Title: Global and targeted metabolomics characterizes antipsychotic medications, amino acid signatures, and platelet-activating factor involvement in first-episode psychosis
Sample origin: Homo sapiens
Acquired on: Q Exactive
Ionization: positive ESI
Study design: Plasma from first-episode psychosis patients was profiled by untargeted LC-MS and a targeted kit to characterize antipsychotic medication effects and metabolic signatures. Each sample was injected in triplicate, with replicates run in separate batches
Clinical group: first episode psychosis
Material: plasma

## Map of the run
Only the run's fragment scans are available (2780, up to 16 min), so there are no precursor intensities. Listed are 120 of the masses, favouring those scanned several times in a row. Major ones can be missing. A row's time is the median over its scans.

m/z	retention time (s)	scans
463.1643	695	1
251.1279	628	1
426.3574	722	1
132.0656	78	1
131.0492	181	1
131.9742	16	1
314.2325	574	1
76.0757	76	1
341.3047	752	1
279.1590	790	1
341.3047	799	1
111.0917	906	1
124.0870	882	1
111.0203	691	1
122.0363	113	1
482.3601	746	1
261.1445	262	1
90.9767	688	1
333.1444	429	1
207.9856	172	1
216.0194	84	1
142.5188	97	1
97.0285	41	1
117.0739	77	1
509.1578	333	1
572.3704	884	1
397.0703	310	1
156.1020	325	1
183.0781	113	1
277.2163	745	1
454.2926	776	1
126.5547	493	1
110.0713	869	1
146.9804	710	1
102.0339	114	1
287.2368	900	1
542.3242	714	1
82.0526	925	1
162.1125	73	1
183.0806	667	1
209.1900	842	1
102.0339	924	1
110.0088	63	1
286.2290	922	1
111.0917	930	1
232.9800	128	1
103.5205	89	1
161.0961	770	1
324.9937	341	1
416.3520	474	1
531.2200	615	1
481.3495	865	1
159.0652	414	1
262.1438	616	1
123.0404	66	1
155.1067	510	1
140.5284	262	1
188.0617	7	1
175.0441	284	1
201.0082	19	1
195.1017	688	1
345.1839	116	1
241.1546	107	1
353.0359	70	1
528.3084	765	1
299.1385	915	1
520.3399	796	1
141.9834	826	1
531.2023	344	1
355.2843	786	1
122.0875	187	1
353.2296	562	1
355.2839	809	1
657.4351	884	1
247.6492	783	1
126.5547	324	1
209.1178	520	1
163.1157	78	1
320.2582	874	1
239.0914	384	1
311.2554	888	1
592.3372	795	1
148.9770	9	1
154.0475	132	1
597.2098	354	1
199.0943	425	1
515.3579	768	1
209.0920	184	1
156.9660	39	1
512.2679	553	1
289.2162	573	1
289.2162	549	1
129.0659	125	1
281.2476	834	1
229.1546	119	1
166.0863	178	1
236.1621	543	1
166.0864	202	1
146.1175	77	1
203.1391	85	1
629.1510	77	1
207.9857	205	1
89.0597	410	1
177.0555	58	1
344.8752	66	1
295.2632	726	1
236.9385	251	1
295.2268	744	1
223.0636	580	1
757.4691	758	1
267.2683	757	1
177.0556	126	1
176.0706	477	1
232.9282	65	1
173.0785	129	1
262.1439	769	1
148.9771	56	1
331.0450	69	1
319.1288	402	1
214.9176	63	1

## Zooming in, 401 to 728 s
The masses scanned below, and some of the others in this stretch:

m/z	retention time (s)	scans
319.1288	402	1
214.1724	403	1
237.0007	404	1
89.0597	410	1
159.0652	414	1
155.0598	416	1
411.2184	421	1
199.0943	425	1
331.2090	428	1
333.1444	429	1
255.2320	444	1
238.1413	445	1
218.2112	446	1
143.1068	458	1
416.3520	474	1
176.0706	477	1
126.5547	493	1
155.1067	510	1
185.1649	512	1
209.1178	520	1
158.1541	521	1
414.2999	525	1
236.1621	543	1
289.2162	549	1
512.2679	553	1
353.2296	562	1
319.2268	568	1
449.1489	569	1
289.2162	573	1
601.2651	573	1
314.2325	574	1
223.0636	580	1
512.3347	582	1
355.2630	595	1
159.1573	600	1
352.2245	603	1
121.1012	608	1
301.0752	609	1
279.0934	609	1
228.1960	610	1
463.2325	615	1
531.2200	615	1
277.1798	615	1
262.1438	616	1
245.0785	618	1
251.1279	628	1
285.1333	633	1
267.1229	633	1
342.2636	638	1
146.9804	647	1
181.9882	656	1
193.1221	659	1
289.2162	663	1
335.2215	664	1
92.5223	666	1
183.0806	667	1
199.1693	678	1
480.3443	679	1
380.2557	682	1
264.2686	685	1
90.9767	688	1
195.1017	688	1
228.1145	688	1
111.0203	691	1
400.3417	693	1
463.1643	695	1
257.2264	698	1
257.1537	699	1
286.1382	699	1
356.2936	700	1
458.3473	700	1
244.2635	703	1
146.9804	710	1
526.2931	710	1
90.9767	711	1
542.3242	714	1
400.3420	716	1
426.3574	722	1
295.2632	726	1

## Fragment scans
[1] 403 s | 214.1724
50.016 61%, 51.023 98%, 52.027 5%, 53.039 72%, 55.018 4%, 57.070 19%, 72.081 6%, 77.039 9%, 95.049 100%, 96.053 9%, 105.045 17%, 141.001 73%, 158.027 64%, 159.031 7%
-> Not annotated.

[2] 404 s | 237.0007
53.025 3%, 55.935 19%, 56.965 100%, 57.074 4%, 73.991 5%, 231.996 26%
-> Reads as inorganic or metal-containing ion. Confidence 0.80.

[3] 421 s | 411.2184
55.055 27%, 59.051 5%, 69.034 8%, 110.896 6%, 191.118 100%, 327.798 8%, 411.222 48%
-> Likely Risperidone, Cc1nc2n(c(=O)c1CCN1CCC(c3noc4cc(F)ccc34)CC1)CCCC2 (C23H27FN4O2, [M+H]+). Confidence 0.90.
Structure candidates for C23H27FN4O2 [M+H]+, most likely first: Risperidone, Cc1nc2n(c(=O)c1CCN1CCC(c3noc4cc(F)ccc34)CC1)CCCC2: 90%; other: 10%
Fragment ions: m/z 411.222 C23H28FN4O2+ (precursor); m/z 191.118 C11H15N2O+ (piece *CCc1c(C)nc2n(c1=O)CCCC2); m/z 69.034 C4H5O+; m/z 55.055 C4H7+

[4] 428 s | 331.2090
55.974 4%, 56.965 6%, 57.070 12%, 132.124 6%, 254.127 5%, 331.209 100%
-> Ion formula C15H32NaO6+; adduct and structure open. Another ion of the same compound would help confirm this.

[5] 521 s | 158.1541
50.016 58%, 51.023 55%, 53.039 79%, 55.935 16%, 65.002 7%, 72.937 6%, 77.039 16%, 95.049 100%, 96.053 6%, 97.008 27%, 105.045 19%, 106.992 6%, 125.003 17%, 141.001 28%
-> Ion formula probably C9H20NO+. The call may need more than this one scan.

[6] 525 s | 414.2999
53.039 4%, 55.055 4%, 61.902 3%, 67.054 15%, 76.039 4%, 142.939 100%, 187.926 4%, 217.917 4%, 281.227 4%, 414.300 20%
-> Ion formula C26H40NO3+; adduct and structure open. This scan alone may not settle the call. Much of the strong signal is not assigned to this ion.

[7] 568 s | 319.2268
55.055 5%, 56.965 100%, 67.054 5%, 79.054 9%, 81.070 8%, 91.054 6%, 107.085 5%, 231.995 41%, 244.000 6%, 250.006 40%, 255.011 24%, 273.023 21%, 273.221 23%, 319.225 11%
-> Ion C20H31O3+, likely [M+H]+ of C20H30O3; structure open. Much of the strong signal is not assigned to this ion.

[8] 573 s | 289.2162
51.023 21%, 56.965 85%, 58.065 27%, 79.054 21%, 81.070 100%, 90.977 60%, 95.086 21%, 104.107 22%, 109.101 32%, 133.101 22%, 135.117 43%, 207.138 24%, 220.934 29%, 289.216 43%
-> Low-mass fragments fit 135.117 C10H15+, 133.101 C10H13+, 109.101 C8H13+, 95.086 C7H11+, 81.070 C6H9+, 79.054 C6H7+, 58.065 C3H8N+, 51.023 C4H3+.

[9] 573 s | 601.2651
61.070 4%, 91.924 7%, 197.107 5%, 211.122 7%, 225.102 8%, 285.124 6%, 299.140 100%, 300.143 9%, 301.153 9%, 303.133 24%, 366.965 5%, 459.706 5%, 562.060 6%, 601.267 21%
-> Ion C33H37N4O7+, likely [M+H]+ of C33H36N4O7; structure open. Confidence 0.91.
Fragment ions: m/z 601.267 C33H37N4O7+ (precursor); m/z 303.133 C16H19N2O4+; m/z 299.140 C17H19N2O3+; m/z 285.124 C16H17N2O3+; m/z 225.102 C14H13N2O+; m/z 197.107 C13H13N2+

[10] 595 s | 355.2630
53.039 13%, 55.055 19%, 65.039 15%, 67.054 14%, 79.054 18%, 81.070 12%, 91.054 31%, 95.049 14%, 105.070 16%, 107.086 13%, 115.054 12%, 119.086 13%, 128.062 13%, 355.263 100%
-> Ion formula C24H35O2+; adduct and structure open. Confidence 0.99.
Fragment ions: m/z 355.263 C24H35O2+ (precursor); m/z 128.062 C10H8+•; m/z 119.086 C9H11+; m/z 115.054 C9H7+; m/z 107.086 C8H11+; m/z 105.070 C8H9+; m/z 95.049 C6H7O+; m/z 91.054 C7H7+; m/z 81.070 C6H9+; m/z 79.054 C6H7+; m/z 67.054 C5H7+; m/z 65.039 C5H5+; m/z 55.055 C4H7+; m/z 53.039 C4H5+

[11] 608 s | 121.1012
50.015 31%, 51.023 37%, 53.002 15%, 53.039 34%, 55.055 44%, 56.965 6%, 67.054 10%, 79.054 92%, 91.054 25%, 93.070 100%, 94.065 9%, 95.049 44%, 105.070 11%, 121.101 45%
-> Ion formula C9H13+; adduct and structure open. Confidence 0.99.
Structure candidates for C9H14O [M+H-H2O]+, most likely first: 5-prop-1-en-2-ylcyclohex-2-en-1-ol, C=C(C)C1CC=CC(O)C1: 8%; cyclonona-2,6-dien-1-ol, OC1C=CCCC=CCC1: 5%; 2,6-dimethylhept-5-en-3-yn-2-ol, CC(C)=CC#CC(C)(C)O: 5%; 2-methylocta-3,5,7-trien-2-ol, C=CC=CC=CC(C)(C)O: 5%; nona-3,5,7-trien-2-ol, CC=CC=CC=CC(C)O: 5%; other: 72%
Fragment ions: m/z 121.101 C9H13+ (precursor); m/z 105.070 C8H9+ loss of CH4; m/z 93.070 C7H9+ loss of C2H4; m/z 91.054 C7H7+ loss of C2H6; m/z 79.054 C6H7+ loss of C3H6; m/z 67.054 C5H7+ loss of C4H6; m/z 55.055 C4H7+ loss of C5H6; m/z 53.039 C4H5+ loss of C5H8; m/z 51.023 C4H3+ loss of C5H10; m/z 50.015 C4H2+•

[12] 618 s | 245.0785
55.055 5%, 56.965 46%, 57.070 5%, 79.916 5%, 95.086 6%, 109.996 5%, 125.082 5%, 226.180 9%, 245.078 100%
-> Ion formula C12H14NaO4+; adduct and structure open. Another ion of the same compound would help confirm this.

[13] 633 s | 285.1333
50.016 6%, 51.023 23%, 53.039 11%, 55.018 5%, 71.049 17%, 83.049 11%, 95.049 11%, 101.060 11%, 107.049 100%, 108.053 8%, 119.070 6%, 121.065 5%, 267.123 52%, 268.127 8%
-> Ion formula C14H21O6+; adduct and structure open. Confidence 1.00.
Fragment ions: m/z 267.123 C14H19O5+ loss of H2O; m/z 121.065 C8H9O+ loss of C6H12O5; m/z 119.070 C5H11O3+ loss of C9H10O3; m/z 107.049 C7H7O+ loss of C7H14O5; m/z 101.060 C5H9O2+ loss of C9H12O4; m/z 95.049 C6H7O+ loss of C8H14O5; m/z 83.049 C5H7O+; m/z 71.049 C4H7O+; m/z 55.018 C3H3O+; m/z 53.039 C4H5+; m/z 51.023 C4H3+

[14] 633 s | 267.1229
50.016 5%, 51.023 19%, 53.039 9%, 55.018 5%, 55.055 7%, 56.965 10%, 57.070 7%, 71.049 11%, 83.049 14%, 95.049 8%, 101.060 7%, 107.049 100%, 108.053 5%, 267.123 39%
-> Ion formula C14H19O5+; adduct and structure open. Confidence 0.99.
Fragment ions: m/z 267.123 C14H19O5+ (precursor); m/z 107.049 C7H7O+ loss of C7H12O4; m/z 101.060 C5H9O2+ loss of C9H10O3; m/z 95.049 C6H7O+ loss of C8H12O4; m/z 83.049 C5H7O+ loss of C9H12O4; m/z 71.049 C4H7O+ loss of C10H12O4; m/z 57.070 C4H9+; m/z 55.055 C4H7+; m/z 55.018 C3H3O+; m/z 53.039 C4H5+; m/z 51.023 C4H3+

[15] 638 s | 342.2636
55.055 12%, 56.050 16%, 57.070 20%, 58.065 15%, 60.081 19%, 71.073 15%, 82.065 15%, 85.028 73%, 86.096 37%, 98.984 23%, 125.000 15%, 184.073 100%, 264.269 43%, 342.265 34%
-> [M+H]+ of CAR 12:1, C19H35NO4 (rule-based lipid annotation). Double-bond position and branching are not determined.
Fragment ions: m/z 342.265 C19H36NO4+ (precursor); m/z 264.269 C18H34N+ loss of CH2O4; m/z 86.096 C5H12N+; m/z 85.028 C4H5O2+; m/z 82.065 C5H8N+; m/z 60.081 C3H10N+; m/z 58.065 C3H8N+; m/z 57.070 C4H9+; m/z 56.050 C3H6N+; m/z 55.055 C4H7+

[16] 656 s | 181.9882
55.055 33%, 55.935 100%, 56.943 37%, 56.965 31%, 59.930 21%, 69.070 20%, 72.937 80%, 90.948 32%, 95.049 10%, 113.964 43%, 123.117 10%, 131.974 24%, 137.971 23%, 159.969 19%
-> Reads as inorganic or metal-containing ion. Confidence 0.80.

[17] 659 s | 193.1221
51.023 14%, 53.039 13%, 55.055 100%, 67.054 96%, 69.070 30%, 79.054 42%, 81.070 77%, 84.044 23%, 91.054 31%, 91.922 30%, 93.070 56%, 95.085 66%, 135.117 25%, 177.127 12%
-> Ion formula C12H17O2+; adduct and structure open. Confidence 0.99.
Fragment ions: m/z 135.117 C10H15+ loss of C2H2O2; m/z 95.085 C7H11+ loss of C5H6O2; m/z 93.070 C7H9+ loss of C5H8O2; m/z 91.054 C7H7+ loss of C5H10O2; m/z 81.070 C6H9+ loss of C6H8O2; m/z 79.054 C6H7+ loss of C6H10O2; m/z 69.070 C5H9+ loss of C7H8O2; m/z 67.054 C5H7+ loss of C7H10O2; m/z 55.055 C4H7+ loss of C8H10O2; m/z 53.039 C4H5+ loss of C8H12O2; m/z 51.023 C4H3+ loss of C8H14O2

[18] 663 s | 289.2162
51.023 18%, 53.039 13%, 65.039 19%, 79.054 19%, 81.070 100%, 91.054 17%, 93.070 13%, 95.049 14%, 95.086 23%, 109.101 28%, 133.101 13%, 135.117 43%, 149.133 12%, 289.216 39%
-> Ion formula C19H29O2+; adduct and structure open. Confidence 1.00.
Fragment ions: m/z 289.216 C19H29O2+ (precursor); m/z 149.133 C11H17+ loss of C8H12O2; m/z 135.117 C10H15+ loss of C9H14O2; m/z 133.101 C10H13+ loss of C9H16O2; m/z 109.101 C8H13+ loss of C11H16O2; m/z 95.086 C7H11+ loss of C12H18O2; m/z 95.049 C6H7O+ loss of C13H22O; m/z 93.070 C7H9+ loss of C12H20O2; m/z 91.054 C7H7+ loss of C12H22O2; m/z 81.070 C6H9+; m/z 79.054 C6H7+; m/z 65.039 C5H5+; m/z 53.039 C4H5+; m/z 51.023 C4H3+

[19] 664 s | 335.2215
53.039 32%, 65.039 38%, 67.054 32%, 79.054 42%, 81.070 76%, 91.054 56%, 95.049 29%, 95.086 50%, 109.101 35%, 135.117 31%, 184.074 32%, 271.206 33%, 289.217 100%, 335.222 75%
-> C20H31O4+ fits the precursor's mass; [M+H]+ of C20H30O4. Structure not assigned.
Fragment ions: m/z 335.222 C20H31O4+ (precursor); m/z 289.217 C19H29O2+ loss of CH2O2; m/z 271.206 C19H27O+ loss of CH2O2 + H2O; m/z 135.117 C10H15+; m/z 109.101 C8H13+; m/z 95.086 C7H11+; m/z 95.049 C6H7O+; m/z 91.054 C7H7+; m/z 81.070 C6H9+; m/z 79.054 C6H7+; m/z 67.054 C5H7+; m/z 65.039 C5H5+; m/z 53.039 C4H5+

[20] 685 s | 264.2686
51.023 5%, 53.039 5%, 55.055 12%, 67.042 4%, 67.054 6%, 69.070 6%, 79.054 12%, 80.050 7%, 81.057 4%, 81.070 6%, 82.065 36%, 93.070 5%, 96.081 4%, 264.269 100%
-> Ion formula C18H34N+; adduct and structure open. Confidence 0.96.
Fragment ions: m/z 264.269 C18H34N+ (precursor); m/z 96.081 C6H10N+ loss of C12H24; m/z 93.070 C7H9+ loss of C11H25N; m/z 82.065 C5H8N+ loss of C13H26; m/z 81.070 C6H9+ loss of C12H25N; m/z 80.050 C5H6N+ loss of C13H28; m/z 79.054 C6H7+ loss of C12H27N; m/z 69.070 C5H9+ loss of C13H25N; m/z 67.054 C5H7+ loss of C13H27N; m/z 55.055 C4H7+; m/z 53.039 C4H5+; m/z 51.023 C4H3+

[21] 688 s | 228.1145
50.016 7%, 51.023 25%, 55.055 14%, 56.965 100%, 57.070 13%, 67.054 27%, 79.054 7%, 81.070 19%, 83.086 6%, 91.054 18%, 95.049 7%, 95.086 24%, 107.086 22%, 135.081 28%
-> Low-mass fragments fit 135.081 C9H11O+, 107.086 C8H11+, 95.086 C7H11+, 95.049 C6H7O+, 91.054 C7H7+, 83.086 C6H11+, 81.070 C6H9+, 79.054 C6H7+, 67.054 C5H7+, 57.070 C4H9+, 55.055 C4H7+, 51.023 C4H3+. Commonly read as 91.054 (benzyl or tropylium), though other structures fit.

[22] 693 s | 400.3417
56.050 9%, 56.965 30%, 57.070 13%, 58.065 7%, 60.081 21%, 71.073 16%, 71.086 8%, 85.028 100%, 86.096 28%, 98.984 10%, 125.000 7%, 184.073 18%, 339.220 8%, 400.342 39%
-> Ion formula C23H46NO4+; adduct and structure open. Confidence 0.97.
Fragment ions: m/z 400.342 C23H46NO4+ (precursor); m/z 86.096 C5H12N+; m/z 85.028 C4H5O2+; m/z 71.086 C5H11+; m/z 60.081 C3H10N+; m/z 58.065 C3H8N+; m/z 57.070 C4H9+; m/z 56.050 C3H6N+

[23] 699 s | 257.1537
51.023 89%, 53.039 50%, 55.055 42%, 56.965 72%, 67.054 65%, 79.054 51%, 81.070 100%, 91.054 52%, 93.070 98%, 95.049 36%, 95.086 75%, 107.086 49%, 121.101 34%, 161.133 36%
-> Ion formula probably C17H21O2+. Confidence 0.69.
Fragment ions: m/z 161.133 C12H17+ loss of C5H4O2; m/z 121.101 C9H13+ loss of C8H8O2; m/z 107.086 C8H11+ loss of C9H10O2; m/z 95.086 C7H11+ loss of C10H10O2; m/z 95.049 C6H7O+ loss of C11H14O; m/z 93.070 C7H9+ loss of C10H12O2; m/z 91.054 C7H7+ loss of C10H14O2; m/z 81.070 C6H9+ loss of C11H12O2; m/z 79.054 C6H7+ loss of C11H14O2; m/z 67.054 C5H7+ loss of C12H14O2; m/z 55.055 C4H7+; m/z 53.039 C4H5+; m/z 51.023 C4H3+

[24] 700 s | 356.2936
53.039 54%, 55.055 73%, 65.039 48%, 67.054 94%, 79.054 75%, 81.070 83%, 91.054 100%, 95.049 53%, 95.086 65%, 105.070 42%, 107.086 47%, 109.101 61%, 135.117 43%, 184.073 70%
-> Formula only (level 4): ion C24H38NO+; adduct uncertain.
Fragment ions: m/z 135.117 C10H15+; m/z 109.101 C8H13+; m/z 107.086 C8H11+; m/z 105.070 C8H9+; m/z 95.086 C7H11+; m/z 95.049 C6H7O+; m/z 91.054 C7H7+; m/z 81.070 C6H9+; m/z 79.054 C6H7+; m/z 67.054 C5H7+; m/z 65.039 C5H5+; m/z 55.055 C4H7+; m/z 53.039 C4H5+

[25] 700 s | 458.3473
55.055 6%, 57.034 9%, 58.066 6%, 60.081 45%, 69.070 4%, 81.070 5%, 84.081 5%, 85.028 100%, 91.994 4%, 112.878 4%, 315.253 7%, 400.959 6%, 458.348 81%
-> [M+H]+ of CAR 18:1;O2, C25H47NO6 (rule-based lipid annotation).
Fragment ions: m/z 458.348 C25H48NO6+ (precursor); m/z 315.253 C18H35O4+ loss of C7H13NO2; m/z 85.028 C4H5O2+; m/z 84.081 C5H10N+; m/z 81.070 C6H9+; m/z 69.070 C5H9+; m/z 60.081 C3H10N+; m/z 58.066 C3H8N+; m/z 57.034 C3H5O+; m/z 55.055 C4H7+

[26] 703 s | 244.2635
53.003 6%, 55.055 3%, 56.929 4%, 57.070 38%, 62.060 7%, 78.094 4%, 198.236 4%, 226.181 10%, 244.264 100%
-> Ion C15H34NO+, likely [M+H]+ of C15H33NO; structure open. Confidence 0.96.
Structure candidates for C15H33NO [M+H]+, most likely first: laurixamine, CCCCCCCCCCCCOCCCN: 30%; 2-tridecoxyethanamine, CCCCCCCCCCCCCOCCN: 5%; other: 65%
Fragment ions: m/z 244.264 C15H34NO+ (precursor); m/z 62.060 C2H8NO+ loss of C13H26; m/z 57.070 C4H9+ loss of C11H25NO; m/z 55.055 C4H7+

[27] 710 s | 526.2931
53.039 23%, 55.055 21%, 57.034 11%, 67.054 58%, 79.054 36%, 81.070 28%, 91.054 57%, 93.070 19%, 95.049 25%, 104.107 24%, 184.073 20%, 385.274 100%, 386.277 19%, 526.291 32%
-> Ion formula C27H45NO7P+; adduct and structure open. Confidence 0.97.
Fragment ions: m/z 526.291 C27H45NO7P+ (precursor); m/z 385.274 C25H37O3+ loss of C2H8NO4P; m/z 184.073 C5H15NO4P+; m/z 104.107 C5H14NO+; m/z 95.049 C6H7O+; m/z 93.070 C7H9+; m/z 91.054 C7H7+; m/z 81.070 C6H9+; m/z 79.054 C6H7+; m/z 67.054 C5H7+; m/z 57.034 C3H5O+; m/z 55.055 C4H7+; m/z 53.039 C4H5+

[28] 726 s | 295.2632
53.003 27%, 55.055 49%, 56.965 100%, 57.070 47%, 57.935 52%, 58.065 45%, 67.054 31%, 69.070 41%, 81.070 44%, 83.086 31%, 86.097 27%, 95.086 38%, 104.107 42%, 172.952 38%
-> Low-mass fragments fit 95.086 C7H11+, 86.097 C5H12N+, 83.086 C6H11+, 81.070 C6H9+, 69.070 C5H9+, 67.054 C5H7+, 58.065 C3H8N+, 57.070 C4H9+, 55.055 C4H7+.

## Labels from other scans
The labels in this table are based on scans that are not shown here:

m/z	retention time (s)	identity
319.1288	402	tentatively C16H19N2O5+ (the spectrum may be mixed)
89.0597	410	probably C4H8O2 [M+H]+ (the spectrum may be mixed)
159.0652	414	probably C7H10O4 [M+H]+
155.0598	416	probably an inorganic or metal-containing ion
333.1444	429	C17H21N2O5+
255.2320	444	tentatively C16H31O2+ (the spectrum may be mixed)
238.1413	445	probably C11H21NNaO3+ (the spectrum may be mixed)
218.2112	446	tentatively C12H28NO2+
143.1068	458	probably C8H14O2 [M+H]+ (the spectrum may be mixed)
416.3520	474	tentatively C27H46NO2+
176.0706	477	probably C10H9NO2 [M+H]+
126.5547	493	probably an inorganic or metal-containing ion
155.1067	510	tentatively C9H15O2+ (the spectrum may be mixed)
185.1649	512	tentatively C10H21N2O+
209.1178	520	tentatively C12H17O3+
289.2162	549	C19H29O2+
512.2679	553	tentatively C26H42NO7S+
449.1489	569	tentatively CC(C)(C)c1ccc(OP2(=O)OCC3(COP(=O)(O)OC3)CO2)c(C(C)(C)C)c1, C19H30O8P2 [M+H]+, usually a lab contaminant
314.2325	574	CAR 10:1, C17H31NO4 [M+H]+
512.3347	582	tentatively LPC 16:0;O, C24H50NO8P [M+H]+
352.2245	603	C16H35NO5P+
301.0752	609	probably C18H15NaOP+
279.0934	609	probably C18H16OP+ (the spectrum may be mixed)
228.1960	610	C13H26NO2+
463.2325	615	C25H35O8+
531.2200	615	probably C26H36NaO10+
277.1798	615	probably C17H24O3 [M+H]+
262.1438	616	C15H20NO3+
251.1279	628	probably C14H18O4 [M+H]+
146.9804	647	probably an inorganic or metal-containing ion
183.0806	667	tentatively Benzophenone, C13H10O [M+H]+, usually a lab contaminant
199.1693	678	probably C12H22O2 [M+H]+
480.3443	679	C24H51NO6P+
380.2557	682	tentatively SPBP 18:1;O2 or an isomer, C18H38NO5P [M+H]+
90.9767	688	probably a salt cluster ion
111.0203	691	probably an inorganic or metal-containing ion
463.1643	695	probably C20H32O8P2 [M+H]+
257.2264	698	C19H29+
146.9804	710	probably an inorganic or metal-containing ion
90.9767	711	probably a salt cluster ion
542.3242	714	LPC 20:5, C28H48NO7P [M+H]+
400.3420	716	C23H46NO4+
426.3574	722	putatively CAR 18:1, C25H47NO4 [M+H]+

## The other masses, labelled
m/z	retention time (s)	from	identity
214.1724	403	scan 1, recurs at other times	no label (perhaps background, or a peak's tail)
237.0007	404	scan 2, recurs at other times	probably an inorganic or metal-containing ion (perhaps background, or a peak's tail)
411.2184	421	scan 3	likely Risperidone, C23H27FN4O2 [M+H]+
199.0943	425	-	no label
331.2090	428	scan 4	probably C15H32NaO6+
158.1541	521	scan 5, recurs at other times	tentatively C9H20NO+ (perhaps background, or a peak's tail)
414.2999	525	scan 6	probably C26H40NO3+ (the spectrum may be mixed)
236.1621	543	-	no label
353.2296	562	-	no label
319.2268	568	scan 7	probably C20H30O3 [M+H]+ (the spectrum may be mixed)
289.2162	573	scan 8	no label
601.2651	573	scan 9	probably C33H36N4O7 [M+H]+
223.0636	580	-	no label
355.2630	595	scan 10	C24H35O2+
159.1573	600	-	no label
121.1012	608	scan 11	C9H13+
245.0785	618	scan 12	probably C12H14NaO4+
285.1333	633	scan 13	C14H21O6+
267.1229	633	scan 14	C14H19O5+
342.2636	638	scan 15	CAR 12:1, C19H35NO4 [M+H]+
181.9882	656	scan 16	probably an inorganic or metal-containing ion
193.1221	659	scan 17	C12H17O2+
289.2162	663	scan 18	C19H29O2+
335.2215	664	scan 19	probably C20H30O4 [M+H]+
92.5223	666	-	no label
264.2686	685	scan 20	C18H34N+
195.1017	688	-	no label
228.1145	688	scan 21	no label
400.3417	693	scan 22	C23H46NO4+
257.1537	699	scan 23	tentatively C17H21O2+
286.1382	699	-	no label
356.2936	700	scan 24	C24H38NO+
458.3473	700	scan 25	CAR 18:1;O2, C25H47NO6 [M+H]+
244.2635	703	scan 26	probably C15H33NO [M+H]+
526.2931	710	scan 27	C27H45NO7P+
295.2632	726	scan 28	no label